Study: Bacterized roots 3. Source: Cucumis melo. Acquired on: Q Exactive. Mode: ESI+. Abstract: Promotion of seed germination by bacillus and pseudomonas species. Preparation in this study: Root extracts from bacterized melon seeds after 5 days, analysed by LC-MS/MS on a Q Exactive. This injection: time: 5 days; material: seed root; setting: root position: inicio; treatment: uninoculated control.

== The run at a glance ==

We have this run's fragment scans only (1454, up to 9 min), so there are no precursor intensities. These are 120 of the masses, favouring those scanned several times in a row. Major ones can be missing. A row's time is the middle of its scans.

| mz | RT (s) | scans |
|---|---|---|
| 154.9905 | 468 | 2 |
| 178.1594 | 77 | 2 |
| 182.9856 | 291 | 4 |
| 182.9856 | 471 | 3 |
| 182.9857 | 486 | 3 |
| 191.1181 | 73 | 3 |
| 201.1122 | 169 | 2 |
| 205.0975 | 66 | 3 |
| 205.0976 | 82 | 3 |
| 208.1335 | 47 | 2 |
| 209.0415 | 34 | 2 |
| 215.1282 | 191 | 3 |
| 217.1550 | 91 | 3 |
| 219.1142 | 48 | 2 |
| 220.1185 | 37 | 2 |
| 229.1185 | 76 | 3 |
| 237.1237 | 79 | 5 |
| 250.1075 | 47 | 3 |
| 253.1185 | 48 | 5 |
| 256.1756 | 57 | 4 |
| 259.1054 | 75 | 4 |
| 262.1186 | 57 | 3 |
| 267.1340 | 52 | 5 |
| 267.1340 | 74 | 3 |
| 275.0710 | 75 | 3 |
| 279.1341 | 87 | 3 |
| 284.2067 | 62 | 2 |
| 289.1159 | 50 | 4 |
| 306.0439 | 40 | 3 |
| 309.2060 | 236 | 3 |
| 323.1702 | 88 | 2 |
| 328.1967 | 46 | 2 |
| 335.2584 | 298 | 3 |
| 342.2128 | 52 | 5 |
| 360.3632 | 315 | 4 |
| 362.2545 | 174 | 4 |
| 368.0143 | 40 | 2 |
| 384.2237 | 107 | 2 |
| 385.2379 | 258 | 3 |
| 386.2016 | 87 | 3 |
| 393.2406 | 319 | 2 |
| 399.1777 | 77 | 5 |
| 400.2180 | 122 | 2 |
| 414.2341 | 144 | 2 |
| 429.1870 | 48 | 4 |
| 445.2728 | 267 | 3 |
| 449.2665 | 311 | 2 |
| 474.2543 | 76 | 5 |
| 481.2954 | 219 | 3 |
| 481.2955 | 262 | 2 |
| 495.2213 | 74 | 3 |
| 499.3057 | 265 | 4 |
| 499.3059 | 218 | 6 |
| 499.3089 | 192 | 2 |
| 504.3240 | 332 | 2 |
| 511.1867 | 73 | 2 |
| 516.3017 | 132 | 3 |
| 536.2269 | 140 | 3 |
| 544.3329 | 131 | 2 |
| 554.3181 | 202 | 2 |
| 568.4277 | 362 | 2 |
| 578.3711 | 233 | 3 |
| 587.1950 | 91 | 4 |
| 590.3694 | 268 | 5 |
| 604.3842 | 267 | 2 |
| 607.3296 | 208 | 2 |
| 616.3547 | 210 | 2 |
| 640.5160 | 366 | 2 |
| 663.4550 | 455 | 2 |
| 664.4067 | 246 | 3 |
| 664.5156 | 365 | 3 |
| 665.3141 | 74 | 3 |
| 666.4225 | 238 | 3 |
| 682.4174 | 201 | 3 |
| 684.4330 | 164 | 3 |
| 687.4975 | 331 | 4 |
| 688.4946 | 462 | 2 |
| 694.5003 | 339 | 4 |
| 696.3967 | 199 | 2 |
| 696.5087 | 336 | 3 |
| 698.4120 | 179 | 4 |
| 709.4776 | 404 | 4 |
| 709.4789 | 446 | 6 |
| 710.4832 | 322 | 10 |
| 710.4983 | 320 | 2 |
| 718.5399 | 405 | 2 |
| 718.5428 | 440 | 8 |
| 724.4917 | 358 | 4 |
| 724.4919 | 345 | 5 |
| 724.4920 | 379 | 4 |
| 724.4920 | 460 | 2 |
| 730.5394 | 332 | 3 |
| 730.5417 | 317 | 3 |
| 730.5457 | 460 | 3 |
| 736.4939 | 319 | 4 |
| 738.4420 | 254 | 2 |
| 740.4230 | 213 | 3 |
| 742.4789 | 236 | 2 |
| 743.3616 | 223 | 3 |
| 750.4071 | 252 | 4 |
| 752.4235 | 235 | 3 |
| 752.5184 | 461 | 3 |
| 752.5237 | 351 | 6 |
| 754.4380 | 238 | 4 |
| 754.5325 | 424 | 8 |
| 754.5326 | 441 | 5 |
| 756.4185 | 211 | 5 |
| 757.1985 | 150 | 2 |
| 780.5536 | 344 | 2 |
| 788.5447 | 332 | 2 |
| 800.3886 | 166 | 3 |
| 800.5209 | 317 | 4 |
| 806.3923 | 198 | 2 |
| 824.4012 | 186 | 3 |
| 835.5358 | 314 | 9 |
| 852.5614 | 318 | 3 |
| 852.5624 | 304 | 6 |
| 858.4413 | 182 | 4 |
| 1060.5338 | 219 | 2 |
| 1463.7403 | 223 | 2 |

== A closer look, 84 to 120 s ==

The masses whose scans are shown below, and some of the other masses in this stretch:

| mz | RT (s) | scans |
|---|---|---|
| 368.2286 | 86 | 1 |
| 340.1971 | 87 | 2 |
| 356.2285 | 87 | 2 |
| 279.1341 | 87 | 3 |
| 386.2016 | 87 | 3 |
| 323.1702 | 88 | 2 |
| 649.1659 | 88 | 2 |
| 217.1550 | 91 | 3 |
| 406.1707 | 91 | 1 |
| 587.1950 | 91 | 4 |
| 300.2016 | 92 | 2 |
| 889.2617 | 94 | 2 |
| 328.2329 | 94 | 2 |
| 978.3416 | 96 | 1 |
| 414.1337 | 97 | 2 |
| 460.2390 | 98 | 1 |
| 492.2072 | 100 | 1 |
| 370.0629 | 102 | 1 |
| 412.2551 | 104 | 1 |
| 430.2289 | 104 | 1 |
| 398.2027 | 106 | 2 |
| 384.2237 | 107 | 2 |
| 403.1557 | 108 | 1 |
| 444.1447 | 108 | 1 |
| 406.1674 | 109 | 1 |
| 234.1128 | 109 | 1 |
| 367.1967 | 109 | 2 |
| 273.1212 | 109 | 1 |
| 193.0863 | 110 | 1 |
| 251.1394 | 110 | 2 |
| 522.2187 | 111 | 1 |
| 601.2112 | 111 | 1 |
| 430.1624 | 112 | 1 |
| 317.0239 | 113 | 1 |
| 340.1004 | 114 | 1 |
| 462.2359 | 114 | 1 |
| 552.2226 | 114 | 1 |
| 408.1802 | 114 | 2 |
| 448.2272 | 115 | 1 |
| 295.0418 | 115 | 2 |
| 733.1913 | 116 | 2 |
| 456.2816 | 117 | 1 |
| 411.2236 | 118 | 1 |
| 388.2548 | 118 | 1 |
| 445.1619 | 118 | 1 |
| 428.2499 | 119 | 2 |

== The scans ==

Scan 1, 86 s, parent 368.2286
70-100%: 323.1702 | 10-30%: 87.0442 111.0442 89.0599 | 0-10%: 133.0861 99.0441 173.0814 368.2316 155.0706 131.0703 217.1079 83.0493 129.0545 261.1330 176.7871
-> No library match. Tentative formulas, best first: C16H34NO8+, score 0.85. If C16H34NO8+: fragments: 323.1702 C14H27O8+, 173.0814 C8H13O4+, 155.0706 C8H11O3+, 133.0861 C6H13O3+, 111.0442 C6H7O2+, 99.0441 C5H7O2+, 89.0599 C4H9O2+, 87.0442 C4H7O2+. Losses from the precursor: C2H7N to 323.1702.

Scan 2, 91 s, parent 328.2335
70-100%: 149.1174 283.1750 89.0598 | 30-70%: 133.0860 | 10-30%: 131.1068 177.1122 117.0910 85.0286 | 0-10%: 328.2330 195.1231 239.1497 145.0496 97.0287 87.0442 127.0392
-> Tentatively CCOCCOCCOCCOCCOCCOCCO (C14H30O7, [M+NH4]+). Confidence 0.58.
Candidates for C14H30O7 [M+NH4]+, with the chance of each:
CCOCCOCCOCCOCCOCCOCCO: 0.58
not listed: 0.42
Annotated peaks:
328.2330 C14H34NO7+ precursor
283.1750 C12H27O7+ loss of C2H7N
239.1497 C10H23O6+ loss of C4H11NO
195.1231 C8H19O5+
177.1122 C8H17O4+
149.1174 C7H17O3+
133.0860 C6H13O3+
131.1068 C7H15O2+
117.0910 C6H13O2+
89.0598 C4H9O2+
85.0286 C4H5O2+

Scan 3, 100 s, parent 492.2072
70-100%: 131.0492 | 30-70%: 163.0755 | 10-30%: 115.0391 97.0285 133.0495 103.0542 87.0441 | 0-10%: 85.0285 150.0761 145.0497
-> Ion C21H34NO12+, likely [M+NH4]+ of C21H30O12; structure open. Confidence 1.00.
Candidates for C21H30O12 [M+NH4]+, with the chance of each:
COc1cc(C=CCO)ccc1OC1OC(CO)C(O)C(OC2OCC(O)(CO)C2O)C1O: 0.06
COc1cc(C=CCOC2OC(COC3OCC(O)(CO)C3O)C(O)C(O)C2O)ccc1O: 0.04
COc1cc(C=CCO)ccc1OC1OC(COC2OCC(O)(CO)C2O)C(O)C(O)C1O: 0.04
not listed: 0.86
Annotated peaks:
163.0755 C10H11O2+
150.0761 C5H12NO4+
133.0495 C5H9O4+
131.0492 C9H7O+
115.0391 C5H7O3+
103.0542 C8H7+
97.0285 C5H5O2+
87.0441 C4H7O2+
85.0285 C4H5O2+

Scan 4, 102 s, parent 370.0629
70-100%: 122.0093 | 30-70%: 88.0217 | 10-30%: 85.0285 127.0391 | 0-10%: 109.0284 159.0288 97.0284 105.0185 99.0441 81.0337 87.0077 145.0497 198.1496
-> Ion C12H20NO8S2+, likely [M+H]+ of C12H19NO8S2; structure open. Confidence 0.90.
Candidates for C12H19NO8S2 [M+H]+, with the chance of each:
CN(C)C(=S)SC1OC(COC(=O)CC(=O)O)C(O)C(O)C1O (in silico): 0.17
not listed: 0.83
Annotated peaks:
159.0288 C6H7O5+
127.0391 C6H7O3+
109.0284 C6H5O2+
105.0185 C3H5O4+
97.0284 C5H5O2+
88.0217 C3H6NS+
85.0285 C4H5O2+

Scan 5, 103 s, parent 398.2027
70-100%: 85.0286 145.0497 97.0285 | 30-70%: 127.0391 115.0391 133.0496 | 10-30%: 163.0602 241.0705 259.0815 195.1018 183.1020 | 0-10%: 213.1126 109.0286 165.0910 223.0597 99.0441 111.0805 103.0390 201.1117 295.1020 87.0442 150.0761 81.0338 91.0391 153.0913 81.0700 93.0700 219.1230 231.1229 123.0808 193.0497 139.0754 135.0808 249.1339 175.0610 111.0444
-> [M+NH4]+ of C16H28O10; a weak lead is C=C(C)CCOC1OC(COC2OCC(O)C(O)C2O)C(O)C(O)C1O or something close to it. Confidence 0.52. Likely class: Fatty Acyls.
Candidates for C16H28O10 [M+NH4]+, with the chance of each:
C=C(C)CCOC1OC(COC2OCC(O)C(O)C2O)C(O)C(O)C1O: 0.08
C=C(C)CCOC1OC(COC2OC(CO)C(O)C2O)C(O)C(O)C1O: 0.05
CCC=CCOC1OC(COC2OCC(O)C(O)C2O)C(O)C(O)C1O: 0.05
not listed: 0.82
Annotated peaks:
295.1020 C11H19O9+
231.1229 C11H19O5+
219.1230 C10H19O5+
213.1126 C11H17O4+
201.1117 C10H17O4+
195.1018 C11H15O3+
183.1020 C10H15O3+
165.0910 C10H13O2+
163.0602 C6H11O5+
153.0913 C9H13O2+
150.0761 C5H12NO4+
145.0497 C6H9O4+
133.0496 C5H9O4+
127.0391 C6H7O3+
123.0808 C8H11O+
115.0391 C5H7O3+
111.0805 C7H11O+
109.0286 C6H5O2+
103.0390 C4H7O3+
99.0441 C5H7O2+
97.0285 C5H5O2+
93.0700 C7H9+
91.0391 C3H7O3+
87.0442 C4H7O2+
85.0286 C4H5O2+
81.0700 C6H9+
81.0338 C5H5O+

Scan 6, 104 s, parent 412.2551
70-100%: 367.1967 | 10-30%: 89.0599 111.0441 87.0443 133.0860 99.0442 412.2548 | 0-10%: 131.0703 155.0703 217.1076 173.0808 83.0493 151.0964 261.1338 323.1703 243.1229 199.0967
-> Tentative composition C18H38NO9+. This spectrum alone may not be enough to confirm it. Confidence 0.64.
Annotated peaks:
412.2548 C18H38NO9+ precursor
367.1967 C16H31O9+ loss of C2H7N
323.1703 C14H27O8+ loss of C4H11NO
217.1076 C10H17O5+
173.0808 C8H13O4+
155.0703 C8H11O3+
151.0964 C6H15O4+
133.0860 C6H13O3+
131.0703 C6H11O3+
111.0441 C6H7O2+
99.0442 C5H7O2+
89.0599 C4H9O2+
87.0443 C4H7O2+
83.0493 C5H7O+

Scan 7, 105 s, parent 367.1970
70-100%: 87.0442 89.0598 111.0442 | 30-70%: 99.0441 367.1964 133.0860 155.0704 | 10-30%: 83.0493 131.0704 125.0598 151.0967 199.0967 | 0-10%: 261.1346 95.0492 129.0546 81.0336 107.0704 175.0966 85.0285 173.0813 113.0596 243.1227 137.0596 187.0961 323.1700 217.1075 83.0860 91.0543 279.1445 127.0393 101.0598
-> Ion C16H31O9+, likely [M+H]+ of C16H30O9; structure open. Confidence 0.75.
Candidates for C16H30O9 [M+H]+, with the chance of each:
OCCOCCOCCOC=COC=COCCOCCOCCO: 0.40
OCCOCCOCCOC1COC2C(OCCOCCO)COC12 (in silico): 0.06
not listed: 0.54
Annotated peaks:
367.1964 C16H31O9+ precursor
323.1700 C14H27O8+ loss of C2H4O
217.1075 C10H17O5+
199.0967 C10H15O4+
187.0961 C9H15O4+
175.0966 C8H15O4+
173.0813 C8H13O4+
155.0704 C8H11O3+
151.0967 C6H15O4+
137.0596 C8H9O2+
133.0860 C6H13O3+
131.0704 C6H11O3+
129.0546 C6H9O3+
125.0598 C7H9O2+
113.0596 C6H9O2+
111.0442 C6H7O2+
107.0704 C4H11O3+
99.0441 C5H7O2+
95.0492 C6H7O+
89.0598 C4H9O2+
87.0442 C4H7O2+
85.0285 C4H5O2+
83.0860 C6H11+
83.0493 C5H7O+
81.0336 C5H5O+

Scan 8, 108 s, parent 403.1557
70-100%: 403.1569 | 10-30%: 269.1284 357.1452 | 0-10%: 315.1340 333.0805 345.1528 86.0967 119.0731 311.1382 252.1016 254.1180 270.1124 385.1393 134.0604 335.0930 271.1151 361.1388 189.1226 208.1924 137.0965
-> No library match. No formula scored well. By mass alone: 137.0965 C9H13O+, 86.0967 C5H12N+.

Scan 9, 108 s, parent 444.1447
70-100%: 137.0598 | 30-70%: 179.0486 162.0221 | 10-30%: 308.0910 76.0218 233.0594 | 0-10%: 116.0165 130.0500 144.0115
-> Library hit: COc1cc(CNC(CCC(=O)NC(CS)C(=O)NCC(=O)O)C(=O)O)ccc1O; C18H25N3O8S; [M+H]+.
Annotated peaks:
308.0910 C10H18N3O6S+ from *NC(CCC(=O)NC(CS)C(=O)NCC(=O)O)C(=O)O
162.0221 C5H8NO3S+ from *C(CS)C(=O)NCC(=O)O
144.0115 C5H6NO2S+
137.0598 C8H9O2+ from *Cc1ccc(O)c(OC)c1
130.0500 C5H8NO3+
116.0165 C4H6NOS+
76.0218 C2H6NS+

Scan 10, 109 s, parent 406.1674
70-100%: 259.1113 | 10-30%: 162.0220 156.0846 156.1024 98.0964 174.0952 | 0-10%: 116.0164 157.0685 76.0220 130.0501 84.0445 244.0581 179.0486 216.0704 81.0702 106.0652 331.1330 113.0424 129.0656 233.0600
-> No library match. Tentative formulas, best first: C21H28NO5S+, score 0.10. By mass alone: 156.1024 C8H14NO2+, 130.0501 C5H8NO3+, 98.0964 C6H12N+, 84.0445 C4H6NO+.

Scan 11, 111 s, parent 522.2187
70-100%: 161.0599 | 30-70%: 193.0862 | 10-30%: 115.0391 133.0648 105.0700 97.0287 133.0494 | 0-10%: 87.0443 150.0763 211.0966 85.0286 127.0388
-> Ion C22H36NO13+, likely [M+NH4]+ of C22H32O13; structure open. Confidence 1.00.
Candidates for C22H32O13 [M+NH4]+, with the chance of each:
Tinosinen, COc1cc(C=CCO)cc(OC)c1OC1OC(CO)C(O)C(OC2OCC(O)(CO)C2O)C1O: 0.28
COc1cc(C=CCO)cc(OC)c1OC1OC(CO)C(O)C(O)C1OC1OCC(O)(CO)C1O: 0.19
COc1cc(C=CCO)cc(OC2OC(CO)C(O)C(O)C2OC2OCC(O)(CO)C2O)c1OC: 0.05
COc1cc(C=CCO)cc(OC)c1OC1OCC(O)(COC2OC(CO)C(O)C(O)C2O)C1O: 0.05
COc1cc(C=CCO)cc(OC)c1OC1OC(COC2OCC(O)(CO)C2O)C(O)C(O)C1O: 0.05
not listed: 0.38
Annotated peaks:
211.0966 C11H15O4+
193.0862 C11H13O3+
161.0599 C10H9O2+
150.0763 C5H12NO4+
133.0648 C9H9O+
133.0494 C5H9O4+
115.0391 C5H7O3+
105.0700 C8H9+
97.0287 C5H5O2+
87.0443 C4H7O2+

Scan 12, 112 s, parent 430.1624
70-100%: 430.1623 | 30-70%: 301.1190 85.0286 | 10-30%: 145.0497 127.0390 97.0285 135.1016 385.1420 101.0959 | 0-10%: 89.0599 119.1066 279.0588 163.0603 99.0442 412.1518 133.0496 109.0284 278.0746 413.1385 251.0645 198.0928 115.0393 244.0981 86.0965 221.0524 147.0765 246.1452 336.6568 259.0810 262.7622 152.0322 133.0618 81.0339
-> [M+Na]+ of C16H29N3O7S; a weak lead is CCCCCC(O)SCC(NC(=O)CCC(N)C(=O)O)C(=O)NCC(=O)O or something close to it. Confidence 0.51.
Annotated peaks:
430.1623 C16H29N3NaO7S+ precursor
412.1518 C16H27N3NaO6S+ loss of H2O
385.1420 C15H26N2NaO6S+ loss of CH3NO
301.1190 C11H22N2NaO4S+
251.0645 C9H12N2NaO5+
198.0928 C8H17NNaOS+
163.0603 C6H11O5+
145.0497 C6H9O4+
135.1016 C6H15O3+
133.0496 C5H9O4+
127.0390 C6H7O3+
119.1066 C6H15O2+
115.0393 C5H7O3+
109.0284 C6H5O2+
101.0959 C6H13O+
99.0442 C5H7O2+
97.0285 C5H5O2+
89.0599 C4H9O2+
86.0965 C5H12N+
85.0286 C4H5O2+

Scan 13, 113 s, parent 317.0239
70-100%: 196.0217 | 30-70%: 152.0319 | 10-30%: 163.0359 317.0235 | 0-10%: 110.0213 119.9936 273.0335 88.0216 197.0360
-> Tentative composition C9H14N2NaO5S2+. Confidence 0.73.
Annotated peaks:
317.0235 C9H14N2NaO5S2+ precursor
273.0335 C8H14N2NaO3S2+ loss of CO2
152.0319 C5H7NNaO3+
110.0213 C3H5NNaO2+
88.0216 C3H6NS+

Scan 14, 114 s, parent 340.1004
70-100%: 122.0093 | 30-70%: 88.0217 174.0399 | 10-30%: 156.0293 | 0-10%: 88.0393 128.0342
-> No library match. Tentative formulas, best first: C11H22N3O5S2+, score 0.64. Top candidate: [M+H]+ of C11H21N3O5S2. If C11H22N3O5S2+: peaks explained: 156.0293 C6H6NO4+, 88.0393 C3H6NO2+, 88.0217 C3H6NS+.

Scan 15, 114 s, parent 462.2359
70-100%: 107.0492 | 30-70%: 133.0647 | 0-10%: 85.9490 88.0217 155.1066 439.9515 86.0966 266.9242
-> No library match. Tentative formulas, best first: C21H36NO10+, score 0.13. By mass alone: 107.0492 C7H7O+.

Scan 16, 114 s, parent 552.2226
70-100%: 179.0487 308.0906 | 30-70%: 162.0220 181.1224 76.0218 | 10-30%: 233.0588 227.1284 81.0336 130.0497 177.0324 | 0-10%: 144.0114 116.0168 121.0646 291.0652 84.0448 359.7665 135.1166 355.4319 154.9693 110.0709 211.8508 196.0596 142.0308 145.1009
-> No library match. No formula scored well. By mass alone: 130.0497 C5H8NO3+, 81.0336 C5H5O+.

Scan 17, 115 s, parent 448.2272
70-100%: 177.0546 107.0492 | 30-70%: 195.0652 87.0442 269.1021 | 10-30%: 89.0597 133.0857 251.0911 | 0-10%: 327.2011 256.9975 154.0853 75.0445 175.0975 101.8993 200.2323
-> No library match. No formula scored well. By mass alone: 133.0857 C6H13O3+, 107.0492 C7H7O+, 89.0597 C4H9O2+, 87.0442 C4H7O2+, 75.0445 C3H7O2+.

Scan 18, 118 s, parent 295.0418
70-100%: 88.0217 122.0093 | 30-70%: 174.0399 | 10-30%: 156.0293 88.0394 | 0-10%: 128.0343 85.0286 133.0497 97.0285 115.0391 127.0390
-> Tentative composition C9H15N2O5S2+. Another ion of the same compound would help confirm this. Confidence 0.65.
Annotated peaks:
156.0293 C6H6NO4+
133.0497 C5H9O4+
128.0343 C5H6NO3+
88.0394 C3H6NO2+
88.0217 C3H6NS+
85.0286 C4H5O2+

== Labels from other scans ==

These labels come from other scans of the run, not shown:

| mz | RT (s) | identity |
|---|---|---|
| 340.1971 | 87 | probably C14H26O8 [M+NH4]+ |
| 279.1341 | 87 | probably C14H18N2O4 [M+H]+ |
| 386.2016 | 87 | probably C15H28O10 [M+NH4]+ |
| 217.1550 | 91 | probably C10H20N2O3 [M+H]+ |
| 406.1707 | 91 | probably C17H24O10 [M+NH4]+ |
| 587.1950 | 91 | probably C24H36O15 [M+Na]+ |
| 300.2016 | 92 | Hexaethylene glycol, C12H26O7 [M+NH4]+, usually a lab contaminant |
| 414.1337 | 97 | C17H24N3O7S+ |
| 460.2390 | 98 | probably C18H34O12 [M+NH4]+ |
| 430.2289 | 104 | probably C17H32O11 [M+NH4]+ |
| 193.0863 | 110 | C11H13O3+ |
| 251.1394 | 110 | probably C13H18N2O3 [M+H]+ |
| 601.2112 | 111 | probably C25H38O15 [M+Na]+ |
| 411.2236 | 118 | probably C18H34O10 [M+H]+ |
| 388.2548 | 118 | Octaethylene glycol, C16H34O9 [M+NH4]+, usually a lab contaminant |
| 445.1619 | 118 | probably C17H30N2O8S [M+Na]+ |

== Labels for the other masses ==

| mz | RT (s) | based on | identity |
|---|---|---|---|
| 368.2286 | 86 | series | probably a PEG-type polymer or detergent, in a series with steps of C2H4O |
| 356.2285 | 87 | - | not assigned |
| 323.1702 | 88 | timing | probably [M+H]+ of the molecule that gives 340.1971 (C14H26O8) |
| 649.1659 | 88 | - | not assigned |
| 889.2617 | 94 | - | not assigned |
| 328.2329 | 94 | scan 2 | tentatively CCOCCOCCOCCOCCOCCOCCO, C14H30O7 [M+NH4]+, usually a lab contaminant |
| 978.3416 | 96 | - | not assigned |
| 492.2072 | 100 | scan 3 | probably C21H30O12 [M+NH4]+ |
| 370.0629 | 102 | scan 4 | probably C12H19NO8S2 [M+H]+ |
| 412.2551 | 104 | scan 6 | tentatively C18H38NO9+, in a PEG-type series, so probably a contaminant |
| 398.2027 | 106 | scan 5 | tentatively C=C(C)CCOC1OC(COC2OCC(O)C(O)C2O)C(O)C(O)C1O or an isomer, C16H28O10 [M+NH4]+ |
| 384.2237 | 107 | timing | probably [M+NH4]+ of the molecule that gives 367.1967 (C16H30O9) |
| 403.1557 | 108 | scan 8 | not assigned |
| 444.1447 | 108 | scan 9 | putatively COc1cc(CNC(CCC(=O)NC(CS)C(=O)NCC(=O)O)C(=O)O)ccc1O, C18H25N3O8S [M+H]+ |
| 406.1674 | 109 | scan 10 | not assigned |
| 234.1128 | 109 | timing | probably [M+H-NH3]+ of the molecule that gives 251.1394 (C13H18N2O3) |
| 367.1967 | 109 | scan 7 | probably C16H30O9 [M+H]+ |
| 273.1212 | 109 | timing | probably [M+Na]+ of the molecule that gives 251.1394 (C13H18N2O3) |
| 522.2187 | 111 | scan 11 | probably C22H32O13 [M+NH4]+ |
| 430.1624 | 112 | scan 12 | tentatively CCCCCC(O)SCC(NC(=O)CCC(N)C(=O)O)C(=O)NCC(=O)O or an isomer, C16H29N3O7S [M+Na]+ |
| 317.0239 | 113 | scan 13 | tentatively C9H14N2NaO5S2+ |
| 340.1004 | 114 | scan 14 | not assigned |
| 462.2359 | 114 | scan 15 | not assigned |
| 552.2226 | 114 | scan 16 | not assigned |
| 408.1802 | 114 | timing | probably [M+H]+ of the molecule that gives 430.1624 (C16H29N3O7S) |
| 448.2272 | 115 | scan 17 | not assigned |
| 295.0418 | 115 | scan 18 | tentatively C9H15N2O5S2+ |
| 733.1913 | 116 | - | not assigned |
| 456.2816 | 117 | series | probably a PEG-type polymer or detergent, in a series with steps of C2H4O |
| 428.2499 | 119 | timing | probably [M+NH4]+ of the molecule that gives 411.2236 (C18H34O10) |

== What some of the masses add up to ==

- At 87 s, 2 masses probably come from one molecule, C14H26O8: 340.1971 [M+NH4]+ and 323.1702 [M+H]+.
- At 109 s, 2 masses probably come from one molecule, C16H30O9: 367.1967 [M+H]+ and 384.2237 [M+NH4]+.
- At 110 s, 3 masses probably come from one molecule, C13H18N2O3: 251.1394 [M+H]+, 273.1212 [M+Na]+ and 234.1128 [M+H-NH3]+.
- At 112 s, 2 masses probably come from one molecule, tentatively CCCCCC(O)SCC(NC(=O)CCC(N)C(=O)O)C(=O)NCC(=O)O or an isomer (C16H29N3O7S): 430.1624 [M+Na]+ and 408.1802 [M+H]+.
- At 118 s, 2 masses probably come from one molecule, C18H34O10: 411.2236 [M+H]+ and 428.2499 [M+NH4]+.